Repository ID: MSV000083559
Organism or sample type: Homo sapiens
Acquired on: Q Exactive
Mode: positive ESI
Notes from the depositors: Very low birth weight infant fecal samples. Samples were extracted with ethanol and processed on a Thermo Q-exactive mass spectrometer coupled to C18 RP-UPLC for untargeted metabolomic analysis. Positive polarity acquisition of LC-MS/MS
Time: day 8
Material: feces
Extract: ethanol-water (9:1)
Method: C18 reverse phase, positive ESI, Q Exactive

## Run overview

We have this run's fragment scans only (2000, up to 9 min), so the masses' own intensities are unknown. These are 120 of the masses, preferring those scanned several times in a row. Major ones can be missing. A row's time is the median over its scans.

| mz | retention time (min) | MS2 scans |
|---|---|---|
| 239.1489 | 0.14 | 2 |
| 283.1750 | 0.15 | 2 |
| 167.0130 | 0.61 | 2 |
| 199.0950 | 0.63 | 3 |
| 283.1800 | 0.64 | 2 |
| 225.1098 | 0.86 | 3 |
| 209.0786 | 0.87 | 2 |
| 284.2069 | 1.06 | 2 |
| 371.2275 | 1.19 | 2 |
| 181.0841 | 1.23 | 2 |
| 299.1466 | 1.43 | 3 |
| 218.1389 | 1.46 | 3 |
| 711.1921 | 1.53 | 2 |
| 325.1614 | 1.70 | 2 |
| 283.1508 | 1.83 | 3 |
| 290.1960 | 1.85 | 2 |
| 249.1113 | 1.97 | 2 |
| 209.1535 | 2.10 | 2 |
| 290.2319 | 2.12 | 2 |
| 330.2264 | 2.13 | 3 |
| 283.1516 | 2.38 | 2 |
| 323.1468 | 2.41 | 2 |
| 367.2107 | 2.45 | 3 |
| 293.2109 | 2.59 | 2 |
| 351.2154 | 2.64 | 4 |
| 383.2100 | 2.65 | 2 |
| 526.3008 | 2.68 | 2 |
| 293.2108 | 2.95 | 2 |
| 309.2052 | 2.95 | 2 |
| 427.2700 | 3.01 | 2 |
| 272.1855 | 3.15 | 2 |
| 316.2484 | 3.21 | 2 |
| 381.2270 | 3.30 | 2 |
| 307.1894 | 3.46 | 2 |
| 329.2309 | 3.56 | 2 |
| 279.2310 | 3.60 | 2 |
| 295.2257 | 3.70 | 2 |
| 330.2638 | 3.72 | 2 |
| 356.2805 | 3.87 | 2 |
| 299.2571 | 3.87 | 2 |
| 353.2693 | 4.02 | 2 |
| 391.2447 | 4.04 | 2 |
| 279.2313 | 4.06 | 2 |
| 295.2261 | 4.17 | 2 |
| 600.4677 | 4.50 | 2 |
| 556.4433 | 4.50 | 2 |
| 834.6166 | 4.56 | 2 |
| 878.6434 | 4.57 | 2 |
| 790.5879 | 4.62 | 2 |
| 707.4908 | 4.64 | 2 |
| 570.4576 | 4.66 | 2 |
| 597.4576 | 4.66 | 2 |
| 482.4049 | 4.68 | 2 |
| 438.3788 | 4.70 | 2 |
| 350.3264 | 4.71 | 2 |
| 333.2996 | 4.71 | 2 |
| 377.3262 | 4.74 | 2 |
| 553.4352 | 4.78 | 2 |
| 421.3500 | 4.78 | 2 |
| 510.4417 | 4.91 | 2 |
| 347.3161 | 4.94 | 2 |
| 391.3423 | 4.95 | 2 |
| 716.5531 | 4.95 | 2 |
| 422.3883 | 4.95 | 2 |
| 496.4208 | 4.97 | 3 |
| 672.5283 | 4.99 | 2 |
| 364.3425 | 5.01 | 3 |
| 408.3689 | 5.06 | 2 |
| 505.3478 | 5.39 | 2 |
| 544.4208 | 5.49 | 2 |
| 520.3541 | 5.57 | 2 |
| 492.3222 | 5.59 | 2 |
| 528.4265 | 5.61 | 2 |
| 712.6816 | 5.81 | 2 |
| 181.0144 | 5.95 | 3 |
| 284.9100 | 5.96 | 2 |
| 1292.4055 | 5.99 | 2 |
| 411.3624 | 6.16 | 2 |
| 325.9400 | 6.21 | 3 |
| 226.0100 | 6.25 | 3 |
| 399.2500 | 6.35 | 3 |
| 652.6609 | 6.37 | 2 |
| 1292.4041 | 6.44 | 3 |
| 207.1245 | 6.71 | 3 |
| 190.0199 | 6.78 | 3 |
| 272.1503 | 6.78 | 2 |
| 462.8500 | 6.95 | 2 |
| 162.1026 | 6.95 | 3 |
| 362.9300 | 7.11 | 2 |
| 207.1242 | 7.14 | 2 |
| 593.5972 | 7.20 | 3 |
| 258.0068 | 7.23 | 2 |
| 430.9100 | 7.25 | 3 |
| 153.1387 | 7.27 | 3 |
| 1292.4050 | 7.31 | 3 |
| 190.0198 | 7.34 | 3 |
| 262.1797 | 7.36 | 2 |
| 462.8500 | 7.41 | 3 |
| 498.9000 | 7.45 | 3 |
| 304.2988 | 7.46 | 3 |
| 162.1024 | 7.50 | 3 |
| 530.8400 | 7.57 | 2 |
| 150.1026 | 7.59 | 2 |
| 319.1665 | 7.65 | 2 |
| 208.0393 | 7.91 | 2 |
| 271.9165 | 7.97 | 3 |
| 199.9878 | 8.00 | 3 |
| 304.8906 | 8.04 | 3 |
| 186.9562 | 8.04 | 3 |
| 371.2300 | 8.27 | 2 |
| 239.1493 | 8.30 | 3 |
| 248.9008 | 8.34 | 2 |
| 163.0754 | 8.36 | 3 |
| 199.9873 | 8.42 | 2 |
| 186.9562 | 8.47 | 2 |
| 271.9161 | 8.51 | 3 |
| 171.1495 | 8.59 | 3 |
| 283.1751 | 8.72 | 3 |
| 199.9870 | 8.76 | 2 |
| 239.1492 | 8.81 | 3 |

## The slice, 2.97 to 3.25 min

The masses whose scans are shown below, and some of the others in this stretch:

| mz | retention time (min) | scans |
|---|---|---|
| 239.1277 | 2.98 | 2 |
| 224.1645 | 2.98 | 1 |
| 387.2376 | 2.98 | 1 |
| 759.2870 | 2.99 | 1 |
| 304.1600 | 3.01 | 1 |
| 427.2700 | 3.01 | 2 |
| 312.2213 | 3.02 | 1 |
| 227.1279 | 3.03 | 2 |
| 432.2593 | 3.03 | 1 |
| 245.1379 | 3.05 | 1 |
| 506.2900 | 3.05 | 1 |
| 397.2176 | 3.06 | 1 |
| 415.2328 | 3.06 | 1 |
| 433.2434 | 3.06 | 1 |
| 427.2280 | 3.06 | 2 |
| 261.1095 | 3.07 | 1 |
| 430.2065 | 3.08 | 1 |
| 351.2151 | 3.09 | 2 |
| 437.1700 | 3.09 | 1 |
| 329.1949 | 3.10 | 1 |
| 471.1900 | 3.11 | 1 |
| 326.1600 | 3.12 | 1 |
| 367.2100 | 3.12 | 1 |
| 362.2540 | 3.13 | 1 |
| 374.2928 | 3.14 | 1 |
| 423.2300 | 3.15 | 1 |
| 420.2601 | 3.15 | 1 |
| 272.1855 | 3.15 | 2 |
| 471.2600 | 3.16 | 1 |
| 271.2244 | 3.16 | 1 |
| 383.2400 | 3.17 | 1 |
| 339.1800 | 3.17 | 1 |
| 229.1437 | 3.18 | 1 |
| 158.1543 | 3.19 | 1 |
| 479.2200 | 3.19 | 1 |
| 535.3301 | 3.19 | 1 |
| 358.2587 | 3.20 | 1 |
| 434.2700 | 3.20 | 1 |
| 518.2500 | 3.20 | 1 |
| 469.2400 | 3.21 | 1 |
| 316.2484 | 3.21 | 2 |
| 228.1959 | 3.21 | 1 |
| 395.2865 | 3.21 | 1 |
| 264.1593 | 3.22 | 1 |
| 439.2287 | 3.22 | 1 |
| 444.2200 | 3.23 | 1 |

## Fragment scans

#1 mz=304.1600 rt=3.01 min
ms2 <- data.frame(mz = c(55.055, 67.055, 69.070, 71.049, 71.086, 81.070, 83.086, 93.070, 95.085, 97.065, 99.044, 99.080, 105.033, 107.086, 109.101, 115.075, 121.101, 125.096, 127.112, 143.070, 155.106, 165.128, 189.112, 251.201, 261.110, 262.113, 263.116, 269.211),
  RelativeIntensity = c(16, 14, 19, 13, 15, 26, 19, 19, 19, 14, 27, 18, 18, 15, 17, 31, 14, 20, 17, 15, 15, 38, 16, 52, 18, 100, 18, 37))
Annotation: Precursor loses C3H6 to 262.113. Small ions: 109.101 C8H13+, 95.085 C7H11+, 93.070 C7H9+, 83.086 C6H11+, 81.070 C6H9+, 71.086 C5H11+, 69.070 C5H9+, 67.055 C5H7+, 55.055 C4H7+.

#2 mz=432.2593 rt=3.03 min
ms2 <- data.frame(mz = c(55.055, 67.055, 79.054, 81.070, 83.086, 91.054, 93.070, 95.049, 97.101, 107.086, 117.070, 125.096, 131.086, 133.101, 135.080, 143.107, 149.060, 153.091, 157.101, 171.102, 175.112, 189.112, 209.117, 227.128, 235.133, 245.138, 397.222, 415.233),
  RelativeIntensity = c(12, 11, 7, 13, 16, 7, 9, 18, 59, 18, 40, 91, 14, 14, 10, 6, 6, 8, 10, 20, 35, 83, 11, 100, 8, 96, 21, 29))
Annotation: C21H38NO8+; most likely C21H34O8 as [M+NH4]+. No structure assigned.
Peak formulas, by exact mass: 55.055 C4H7+; 67.055 C5H7+; 79.054 C6H7+; 81.070 C6H9+; 83.086 C6H11+; 91.054 C7H7+; 93.070 C7H9+; 95.049 C6H7O+; 97.101 C7H13+; 107.086 C8H11+; 117.070 C9H9+; 125.096 C8H13O+; 131.086 C10H11+; 133.101 C10H13+; 135.080 C9H11O+; 143.107 C8H15O2+; 149.060 C9H9O2+; 153.091 C9H13O2+; 157.101 C12H13+; 171.102 C9H15O3+; 175.112 C12H15O+; 189.112 C9H17O4+; 209.117 C12H17O3+; 227.128 C12H19O4+; 235.133 C14H19O3+; 245.138 C12H21O5+; 397.222 C21H33O7+ (loss of H2O + NH3); 415.233 C21H35O8+ (loss of NH3)

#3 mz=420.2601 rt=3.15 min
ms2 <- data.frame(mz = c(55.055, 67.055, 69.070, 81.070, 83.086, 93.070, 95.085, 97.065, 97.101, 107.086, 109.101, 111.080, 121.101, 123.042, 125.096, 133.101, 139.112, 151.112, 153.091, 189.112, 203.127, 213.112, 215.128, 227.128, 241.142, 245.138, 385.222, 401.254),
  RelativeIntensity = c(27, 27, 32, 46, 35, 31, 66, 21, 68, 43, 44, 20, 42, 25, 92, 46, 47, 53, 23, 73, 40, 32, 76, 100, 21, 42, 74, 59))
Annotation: Ion formula probably C20H38NO8+. A better scan would help confirm this.
Peak formulas, by exact mass: 55.055 C4H7+; 67.055 C5H7+; 69.070 C5H9+; 81.070 C6H9+; 83.086 C6H11+; 93.070 C7H9+; 95.085 C7H11+; 97.065 C6H9O+; 97.101 C7H13+; 107.086 C8H11+; 109.101 C8H13+; 111.080 C7H11O+; 121.101 C9H13+; 125.096 C8H13O+; 133.101 C10H13+; 139.112 C9H15O+; 151.112 C10H15O+; 153.091 C9H13O2+; 189.112 C9H17O4+; 203.127 C10H19O4+; 213.112 C11H17O4+; 215.128 C11H19O4+; 227.128 C12H19O4+; 241.142 C13H21O4+; 245.138 C12H21O5+; 385.222 C20H33O7+ (loss of H2O + NH3)

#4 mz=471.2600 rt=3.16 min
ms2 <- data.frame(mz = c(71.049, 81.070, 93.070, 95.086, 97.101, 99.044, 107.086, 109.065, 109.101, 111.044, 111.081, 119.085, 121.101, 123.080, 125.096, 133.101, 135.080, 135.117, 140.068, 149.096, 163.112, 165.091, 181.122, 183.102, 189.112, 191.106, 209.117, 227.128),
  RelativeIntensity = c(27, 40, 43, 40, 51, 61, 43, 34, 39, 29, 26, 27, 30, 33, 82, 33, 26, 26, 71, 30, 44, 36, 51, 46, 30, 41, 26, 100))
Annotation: Ion formula probably C24H39O9+.
Peak formulas, by exact mass: 71.049 C4H7O+; 81.070 C6H9+; 93.070 C7H9+; 95.086 C7H11+; 97.101 C7H13+; 99.044 C5H7O2+; 107.086 C8H11+; 109.065 C7H9O+; 109.101 C8H13+; 111.044 C6H7O2+; 111.081 C7H11O+; 119.085 C9H11+; 121.101 C9H13+; 123.080 C8H11O+; 125.096 C8H13O+; 133.101 C10H13+; 135.080 C9H11O+; 135.117 C10H15+; 149.096 C10H13O+; 163.112 C11H15O+; 165.091 C10H13O2+; 181.122 C11H17O2+; 183.102 C10H15O3+; 189.112 C9H17O4+; 191.106 C12H15O2+; 209.117 C12H17O3+; 227.128 C12H19O4+

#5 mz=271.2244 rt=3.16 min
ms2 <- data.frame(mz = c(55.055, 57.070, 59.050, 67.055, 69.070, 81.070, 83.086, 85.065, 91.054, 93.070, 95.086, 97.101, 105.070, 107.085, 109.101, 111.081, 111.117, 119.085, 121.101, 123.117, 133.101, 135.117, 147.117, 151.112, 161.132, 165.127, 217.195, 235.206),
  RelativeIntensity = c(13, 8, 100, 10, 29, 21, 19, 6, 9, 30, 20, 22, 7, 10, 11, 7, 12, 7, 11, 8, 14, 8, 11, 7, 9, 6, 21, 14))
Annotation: C16H31O3+; most likely C16H30O3 as [M+H]+. No structure assigned.
Peak formulas, by exact mass: 55.055 C4H7+; 57.070 C4H9+; 59.050 C3H7O+; 67.055 C5H7+; 69.070 C5H9+; 81.070 C6H9+; 83.086 C6H11+; 85.065 C5H9O+; 91.054 C7H7+; 93.070 C7H9+; 95.086 C7H11+; 97.101 C7H13+; 105.070 C8H9+; 107.085 C8H11+; 109.101 C8H13+; 111.081 C7H11O+; 111.117 C8H15+; 119.085 C9H11+; 121.101 C9H13+; 123.117 C9H15+; 133.101 C10H13+; 135.117 C10H15+; 147.117 C11H15+; 217.195 C16H25+ (loss of 3 H2O); 235.206 C16H27O+ (loss of 2 H2O)

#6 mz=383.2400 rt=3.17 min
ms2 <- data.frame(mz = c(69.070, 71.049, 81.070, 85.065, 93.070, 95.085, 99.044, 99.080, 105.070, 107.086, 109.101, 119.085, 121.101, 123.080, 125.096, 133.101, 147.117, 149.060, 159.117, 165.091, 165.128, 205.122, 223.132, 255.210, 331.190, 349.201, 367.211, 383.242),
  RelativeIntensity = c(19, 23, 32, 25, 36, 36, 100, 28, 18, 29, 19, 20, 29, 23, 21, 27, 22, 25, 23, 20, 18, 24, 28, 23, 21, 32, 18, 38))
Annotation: Ion formula probably C21H35O6+. A better scan would help confirm this.
Peak formulas, by exact mass: 69.070 C5H9+; 71.049 C4H7O+; 81.070 C6H9+; 85.065 C5H9O+; 93.070 C7H9+; 95.085 C7H11+; 99.044 C5H7O2+; 99.080 C6H11O+; 105.070 C8H9+; 107.086 C8H11+; 109.101 C8H13+; 119.085 C9H11+; 121.101 C9H13+; 123.080 C8H11O+; 125.096 C8H13O+; 133.101 C10H13+; 147.117 C11H15+; 149.060 C9H9O2+; 159.117 C12H15+; 165.091 C10H13O2+; 165.128 C11H17O+; 205.122 C13H17O2+; 223.132 C13H19O3+; 255.210 C19H27+; 331.190 C20H27O4+; 349.201 C20H29O5+; 367.211 C20H31O6+ (loss of CH4); 383.242 precursor

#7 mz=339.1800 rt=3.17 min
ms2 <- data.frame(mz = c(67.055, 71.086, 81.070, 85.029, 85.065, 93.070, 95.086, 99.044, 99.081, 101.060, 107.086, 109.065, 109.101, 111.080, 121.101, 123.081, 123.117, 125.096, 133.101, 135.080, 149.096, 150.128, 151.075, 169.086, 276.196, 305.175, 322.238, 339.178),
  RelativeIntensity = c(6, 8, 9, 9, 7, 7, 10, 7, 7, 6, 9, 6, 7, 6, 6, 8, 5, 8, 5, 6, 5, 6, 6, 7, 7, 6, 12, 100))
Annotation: Ion formula probably C16H28NaO6+. This ion alone may not settle the call.
Peak formulas, by exact mass: 67.055 C5H7+; 71.086 C5H11+; 81.070 C6H9+; 85.029 C4H5O2+; 85.065 C5H9O+; 93.070 C7H9+; 95.086 C7H11+; 99.044 C5H7O2+; 99.081 C6H11O+; 101.060 C5H9O2+; 107.086 C8H11+; 109.065 C7H9O+; 109.101 C8H13+; 111.080 C7H11O+; 121.101 C9H13+; 123.081 C8H11O+; 123.117 C9H15+; 125.096 C8H13O+; 133.101 C10H13+; 135.080 C9H11O+; 149.096 C10H13O+; 151.075 C9H11O2+; 169.086 C9H13O3+; 339.178 precursor

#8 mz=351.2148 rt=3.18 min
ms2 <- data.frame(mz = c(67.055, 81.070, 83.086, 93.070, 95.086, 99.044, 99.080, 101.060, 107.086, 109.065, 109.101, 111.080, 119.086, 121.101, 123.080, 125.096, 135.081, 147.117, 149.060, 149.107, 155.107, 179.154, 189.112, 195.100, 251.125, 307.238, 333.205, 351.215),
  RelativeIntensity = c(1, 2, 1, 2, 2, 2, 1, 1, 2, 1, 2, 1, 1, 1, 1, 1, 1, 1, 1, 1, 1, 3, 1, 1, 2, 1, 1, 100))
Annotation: C18H32NaO5+; most likely C18H32O5 as [M+Na]+. No structure assigned. This ion alone may not settle the call.
Peak formulas, by exact mass: 67.055 C5H7+; 81.070 C6H9+; 83.086 C6H11+; 93.070 C7H9+; 95.086 C7H11+; 99.044 C5H7O2+; 99.080 C6H11O+; 101.060 C5H9O2+; 107.086 C8H11+; 109.065 C7H9O+; 109.101 C8H13+; 111.080 C7H11O+; 119.086 C9H11+; 121.101 C9H13+; 123.080 C8H11O+; 125.096 C8H13O+; 135.081 C9H11O+; 147.117 C11H15+; 149.060 C9H9O2+; 155.107 C9H15O2+; 189.112 C9H17O4+; 195.100 C9H16NaO3+; 251.125 C12H20NaO4+; 333.205 C18H30NaO4+ (loss of H2O); 351.215 precursor

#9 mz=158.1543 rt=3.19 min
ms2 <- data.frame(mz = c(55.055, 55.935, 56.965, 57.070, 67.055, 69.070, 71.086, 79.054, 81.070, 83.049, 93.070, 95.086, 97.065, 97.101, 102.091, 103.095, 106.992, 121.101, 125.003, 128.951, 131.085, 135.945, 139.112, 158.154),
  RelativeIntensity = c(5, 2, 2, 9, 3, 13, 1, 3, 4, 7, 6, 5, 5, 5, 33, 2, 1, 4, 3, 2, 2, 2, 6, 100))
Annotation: C9H20NO+; most likely C9H19NO as [M+H]+. No structure assigned.
Peak formulas, by exact mass: 55.055 C4H7+; 57.070 C4H9+; 67.055 C5H7+; 69.070 C5H9+ (loss of C4H11NO); 71.086 C5H11+ (loss of C4H9NO); 79.054 C6H7+; 81.070 C6H9+; 83.049 C5H7O+; 95.086 C7H11+; 97.101 C7H13+ (loss of C2H7NO); 102.091 C5H12NO+ (loss of C4H8); 158.154 precursor

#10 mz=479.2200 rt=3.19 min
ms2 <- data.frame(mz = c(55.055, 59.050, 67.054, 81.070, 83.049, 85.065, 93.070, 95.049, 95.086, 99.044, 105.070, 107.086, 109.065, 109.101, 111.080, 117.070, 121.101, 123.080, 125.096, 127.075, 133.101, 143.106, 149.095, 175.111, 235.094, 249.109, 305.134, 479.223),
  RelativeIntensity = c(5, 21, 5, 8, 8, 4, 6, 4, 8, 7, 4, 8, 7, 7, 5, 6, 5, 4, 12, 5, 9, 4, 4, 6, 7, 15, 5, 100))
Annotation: Small ions: 133.101 C10H13+, 121.101 C9H13+, 117.070 C9H9+, 109.101 C8H13+, 107.086 C8H11+, 105.070 C8H9+, 95.086 C7H11+, 93.070 C7H9+, 81.070 C6H9+, 67.054 C5H7+, 59.050 C3H7O+, 55.055 C4H7+.

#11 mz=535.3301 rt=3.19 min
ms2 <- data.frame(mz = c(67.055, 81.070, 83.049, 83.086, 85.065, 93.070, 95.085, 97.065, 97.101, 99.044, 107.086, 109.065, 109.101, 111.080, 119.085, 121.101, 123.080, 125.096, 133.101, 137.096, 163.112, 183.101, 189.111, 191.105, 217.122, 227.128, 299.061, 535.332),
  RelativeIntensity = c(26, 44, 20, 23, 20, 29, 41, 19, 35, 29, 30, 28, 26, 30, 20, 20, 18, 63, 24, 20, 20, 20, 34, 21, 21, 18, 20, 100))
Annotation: Small ions: 133.101 C10H13+, 121.101 C9H13+, 119.085 C9H11+, 109.101 C8H13+, 107.086 C8H11+, 97.101 C7H13+, 95.085 C7H11+, 93.070 C7H9+, 83.086 C6H11+, 81.070 C6H9+, 67.055 C5H7+.

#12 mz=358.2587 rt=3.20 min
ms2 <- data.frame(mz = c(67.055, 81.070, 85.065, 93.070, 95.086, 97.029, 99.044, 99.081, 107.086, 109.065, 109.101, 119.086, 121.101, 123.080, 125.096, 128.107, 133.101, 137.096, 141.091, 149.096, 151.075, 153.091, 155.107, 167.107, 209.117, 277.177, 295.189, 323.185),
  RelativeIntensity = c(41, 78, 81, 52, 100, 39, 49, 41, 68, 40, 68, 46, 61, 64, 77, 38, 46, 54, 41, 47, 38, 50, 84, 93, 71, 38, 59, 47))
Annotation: The ion is C19H36NO5+.
Peak formulas, by exact mass: 67.055 C5H7+; 81.070 C6H9+; 85.065 C5H9O+; 93.070 C7H9+; 95.086 C7H11+; 97.029 C5H5O2+; 99.044 C5H7O2+; 99.081 C6H11O+; 107.086 C8H11+; 109.065 C7H9O+; 109.101 C8H13+; 119.086 C9H11+; 121.101 C9H13+; 123.080 C8H11O+; 125.096 C8H13O+; 133.101 C10H13+; 137.096 C9H13O+; 141.091 C8H13O2+; 149.096 C10H13O+; 151.075 C9H11O2+; 153.091 C9H13O2+; 155.107 C9H15O2+; 167.107 C10H15O2+; 295.189 C17H27O4+

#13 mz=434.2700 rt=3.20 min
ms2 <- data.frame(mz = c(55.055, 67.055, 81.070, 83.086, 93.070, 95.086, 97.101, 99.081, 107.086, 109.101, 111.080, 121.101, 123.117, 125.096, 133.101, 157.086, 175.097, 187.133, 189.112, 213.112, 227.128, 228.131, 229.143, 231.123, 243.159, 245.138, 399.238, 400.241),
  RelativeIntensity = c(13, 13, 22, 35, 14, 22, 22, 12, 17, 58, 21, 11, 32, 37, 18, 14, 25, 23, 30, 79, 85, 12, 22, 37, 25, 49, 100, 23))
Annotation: Small ions: 133.101 C10H13+, 123.117 C9H15+, 121.101 C9H13+, 109.101 C8H13+, 107.086 C8H11+, 97.101 C7H13+, 95.086 C7H11+, 93.070 C7H9+, 83.086 C6H11+, 81.070 C6H9+, 67.055 C5H7+, 55.055 C4H7+.

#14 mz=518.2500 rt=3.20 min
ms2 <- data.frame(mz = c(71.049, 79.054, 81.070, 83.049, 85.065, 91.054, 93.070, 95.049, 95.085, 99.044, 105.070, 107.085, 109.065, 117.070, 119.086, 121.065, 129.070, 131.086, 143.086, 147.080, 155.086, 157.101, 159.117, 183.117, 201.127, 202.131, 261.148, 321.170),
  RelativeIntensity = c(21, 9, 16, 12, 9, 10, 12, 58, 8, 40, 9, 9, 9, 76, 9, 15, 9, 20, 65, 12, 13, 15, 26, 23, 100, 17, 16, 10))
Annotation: Small ions: 159.117 C12H15+, 157.101 C12H13+, 155.086 C12H11+, 143.086 C11H11+, 131.086 C10H11+, 129.070 C10H9+, 119.086 C9H11+, 117.070 C9H9+, 107.085 C8H11+, 105.070 C8H9+, 95.085 C7H11+, 93.070 C7H9+, 91.054 C7H7+, 81.070 C6H9+, 79.054 C6H7+.

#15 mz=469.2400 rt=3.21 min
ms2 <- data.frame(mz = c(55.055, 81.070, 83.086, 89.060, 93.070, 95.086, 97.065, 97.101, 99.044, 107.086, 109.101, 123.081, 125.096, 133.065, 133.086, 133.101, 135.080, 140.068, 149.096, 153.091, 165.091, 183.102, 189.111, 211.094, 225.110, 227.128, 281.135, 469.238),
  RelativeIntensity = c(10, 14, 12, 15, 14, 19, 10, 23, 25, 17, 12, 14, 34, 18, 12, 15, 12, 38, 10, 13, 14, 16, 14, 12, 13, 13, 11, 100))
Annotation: Ion formula probably C22H38NaO9+.
Peak formulas, by exact mass: 55.055 C4H7+; 81.070 C6H9+; 83.086 C6H11+; 89.060 C4H9O2+; 93.070 C7H9+; 95.086 C7H11+; 97.065 C6H9O+; 97.101 C7H13+; 99.044 C5H7O2+; 107.086 C8H11+; 109.101 C8H13+; 123.081 C8H11O+; 125.096 C8H13O+; 133.065 C9H9O+; 133.086 C6H13O3+; 133.101 C10H13+; 135.080 C9H11O+; 149.096 C10H13O+; 153.091 C9H13O2+; 165.091 C10H13O2+; 183.102 C10H15O3+; 189.111 C9H17O4+; 211.094 C9H16NaO4+; 225.110 C10H18NaO4+; 227.128 C12H19O4+; 281.135 C13H22NaO5+; 469.238 precursor

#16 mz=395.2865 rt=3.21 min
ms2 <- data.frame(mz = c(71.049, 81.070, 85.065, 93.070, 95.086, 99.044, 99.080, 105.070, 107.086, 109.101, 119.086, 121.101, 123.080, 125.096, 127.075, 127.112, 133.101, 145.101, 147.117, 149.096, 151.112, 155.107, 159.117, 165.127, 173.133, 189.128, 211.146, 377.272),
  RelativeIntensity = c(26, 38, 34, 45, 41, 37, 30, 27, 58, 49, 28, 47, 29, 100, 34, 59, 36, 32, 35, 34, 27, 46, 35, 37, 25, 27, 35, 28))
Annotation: Small ions: 173.133 C13H17+, 159.117 C12H15+, 151.112 C10H15O+, 147.117 C11H15+, 145.101 C11H13+, 133.101 C10H13+, 121.101 C9H13+, 119.086 C9H11+, 109.101 C8H13+, 107.086 C8H11+, 105.070 C8H9+, 95.086 C7H11+, 93.070 C7H9+, 81.070 C6H9+.

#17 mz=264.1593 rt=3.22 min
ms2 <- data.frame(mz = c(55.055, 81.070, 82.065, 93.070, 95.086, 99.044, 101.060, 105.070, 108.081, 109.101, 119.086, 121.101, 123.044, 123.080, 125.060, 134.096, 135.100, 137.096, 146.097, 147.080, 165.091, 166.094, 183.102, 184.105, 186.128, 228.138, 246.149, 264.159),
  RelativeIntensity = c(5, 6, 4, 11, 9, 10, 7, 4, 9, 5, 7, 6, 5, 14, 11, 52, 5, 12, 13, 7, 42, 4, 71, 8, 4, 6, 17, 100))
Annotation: The ion is C15H22NO3+.
Peak formulas, by exact mass: 55.055 C4H7+; 81.070 C6H9+; 82.065 C5H8N+; 93.070 C7H9+; 95.086 C7H11+; 99.044 C5H7O2+; 101.060 C5H9O2+; 105.070 C8H9+; 108.081 C7H10N+; 109.101 C8H13+; 119.086 C9H11+; 121.101 C9H13+; 123.044 C7H7O2+; 123.080 C8H11O+; 125.060 C7H9O2+; 134.096 C9H12N+; 137.096 C9H13O+; 146.097 C10H12N+; 147.080 C10H11O+; 165.091 C10H13O2+ (loss of C5H9NO); 183.102 C10H15O3+ (loss of C5H7N); 186.128 C13H16N+ (loss of C2H6O3); 228.138 C15H18NO+ (loss of 2 H2O); 246.149 C15H20NO2+ (loss of H2O); 264.159 precursor

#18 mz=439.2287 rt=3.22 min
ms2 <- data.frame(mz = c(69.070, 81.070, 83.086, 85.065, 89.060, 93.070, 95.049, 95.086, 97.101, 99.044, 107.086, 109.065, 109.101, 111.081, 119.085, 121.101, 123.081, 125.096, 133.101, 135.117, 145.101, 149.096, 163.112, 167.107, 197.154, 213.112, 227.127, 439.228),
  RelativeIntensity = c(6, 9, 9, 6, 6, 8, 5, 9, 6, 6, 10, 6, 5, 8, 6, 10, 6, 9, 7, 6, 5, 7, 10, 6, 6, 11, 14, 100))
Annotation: C21H36NaO8+; most likely C21H36O8 as [M+Na]+. No structure assigned. A better scan would help confirm this.
Peak formulas, by exact mass: 69.070 C5H9+; 81.070 C6H9+; 83.086 C6H11+; 85.065 C5H9O+; 89.060 C4H9O2+; 93.070 C7H9+; 95.049 C6H7O+; 95.086 C7H11+; 97.101 C7H13+; 99.044 C5H7O2+; 107.086 C8H11+; 109.065 C7H9O+; 109.101 C8H13+; 111.081 C7H11O+; 119.085 C9H11+; 121.101 C9H13+; 123.081 C8H11O+; 125.096 C8H13O+; 133.101 C10H13+; 135.117 C10H15+; 145.101 C11H13+; 149.096 C10H13O+; 163.112 C11H15O+; 167.107 C10H15O2+; 197.154 C12H21O2+; 213.112 C11H17O4+; 227.127 C12H19O4+; 439.228 precursor

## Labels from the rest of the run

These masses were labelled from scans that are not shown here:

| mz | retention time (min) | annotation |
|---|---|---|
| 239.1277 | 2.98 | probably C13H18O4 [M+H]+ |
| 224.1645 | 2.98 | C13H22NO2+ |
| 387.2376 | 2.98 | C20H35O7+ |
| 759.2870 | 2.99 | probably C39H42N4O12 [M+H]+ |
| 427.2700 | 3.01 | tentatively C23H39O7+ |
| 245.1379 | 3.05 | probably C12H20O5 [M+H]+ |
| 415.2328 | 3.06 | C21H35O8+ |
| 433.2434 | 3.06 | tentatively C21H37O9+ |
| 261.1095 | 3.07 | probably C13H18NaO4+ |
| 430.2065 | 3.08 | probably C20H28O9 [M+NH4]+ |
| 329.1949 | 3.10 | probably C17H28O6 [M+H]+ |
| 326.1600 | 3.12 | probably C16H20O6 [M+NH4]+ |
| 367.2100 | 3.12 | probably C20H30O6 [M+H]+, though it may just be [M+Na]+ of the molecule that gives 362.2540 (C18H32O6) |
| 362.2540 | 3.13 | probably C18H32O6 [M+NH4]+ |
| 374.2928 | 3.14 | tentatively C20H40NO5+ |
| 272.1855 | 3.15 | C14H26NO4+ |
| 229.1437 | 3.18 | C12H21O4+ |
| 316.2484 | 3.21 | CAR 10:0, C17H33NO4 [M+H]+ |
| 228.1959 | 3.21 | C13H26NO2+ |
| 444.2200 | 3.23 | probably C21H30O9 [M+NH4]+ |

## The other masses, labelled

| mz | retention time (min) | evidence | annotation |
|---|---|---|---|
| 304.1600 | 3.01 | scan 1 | unlabelled |
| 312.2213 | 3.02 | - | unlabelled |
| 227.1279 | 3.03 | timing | probably [M+H-H2O]+ of the molecule that gives 245.1379 (C12H20O5) |
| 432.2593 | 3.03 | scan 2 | probably C21H34O8 [M+NH4]+ |
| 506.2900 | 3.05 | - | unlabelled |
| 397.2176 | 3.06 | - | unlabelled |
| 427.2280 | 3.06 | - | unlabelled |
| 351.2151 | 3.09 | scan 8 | probably C18H32O5 [M+Na]+ |
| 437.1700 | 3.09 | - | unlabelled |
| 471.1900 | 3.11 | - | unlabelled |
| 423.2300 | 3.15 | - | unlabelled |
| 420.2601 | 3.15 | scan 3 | tentatively C20H38NO8+ |
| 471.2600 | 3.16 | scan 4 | tentatively C24H39O9+ |
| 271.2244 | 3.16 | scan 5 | probably C16H30O3 [M+H]+ |
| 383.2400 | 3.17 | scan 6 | tentatively C21H35O6+ |
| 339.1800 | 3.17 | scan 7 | tentatively C16H28NaO6+ |
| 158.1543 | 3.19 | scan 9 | probably C9H19NO [M+H]+ |
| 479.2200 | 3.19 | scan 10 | unlabelled |
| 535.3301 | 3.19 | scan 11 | unlabelled |
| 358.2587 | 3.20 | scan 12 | C19H36NO5+ |
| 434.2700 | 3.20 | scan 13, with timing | probably [M+NH4]+ of the molecule that gives 439.2287 (C21H36O8) |
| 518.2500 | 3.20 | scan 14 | unlabelled |
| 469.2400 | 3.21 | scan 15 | tentatively C22H38NaO9+ |
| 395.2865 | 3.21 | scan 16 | unlabelled |
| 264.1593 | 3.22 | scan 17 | C15H22NO3+ |
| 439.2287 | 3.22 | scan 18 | probably C21H36O8 [M+Na]+ |

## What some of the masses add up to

- At 3.05 min, 2 masses probably come from one molecule, C12H20O5: 245.1379 [M+H]+ and 227.1279 [M+H-H2O]+.
- At 3.22 min, 2 masses probably come from one molecule, C21H36O8: 439.2287 [M+Na]+ and 434.2700 [M+NH4]+.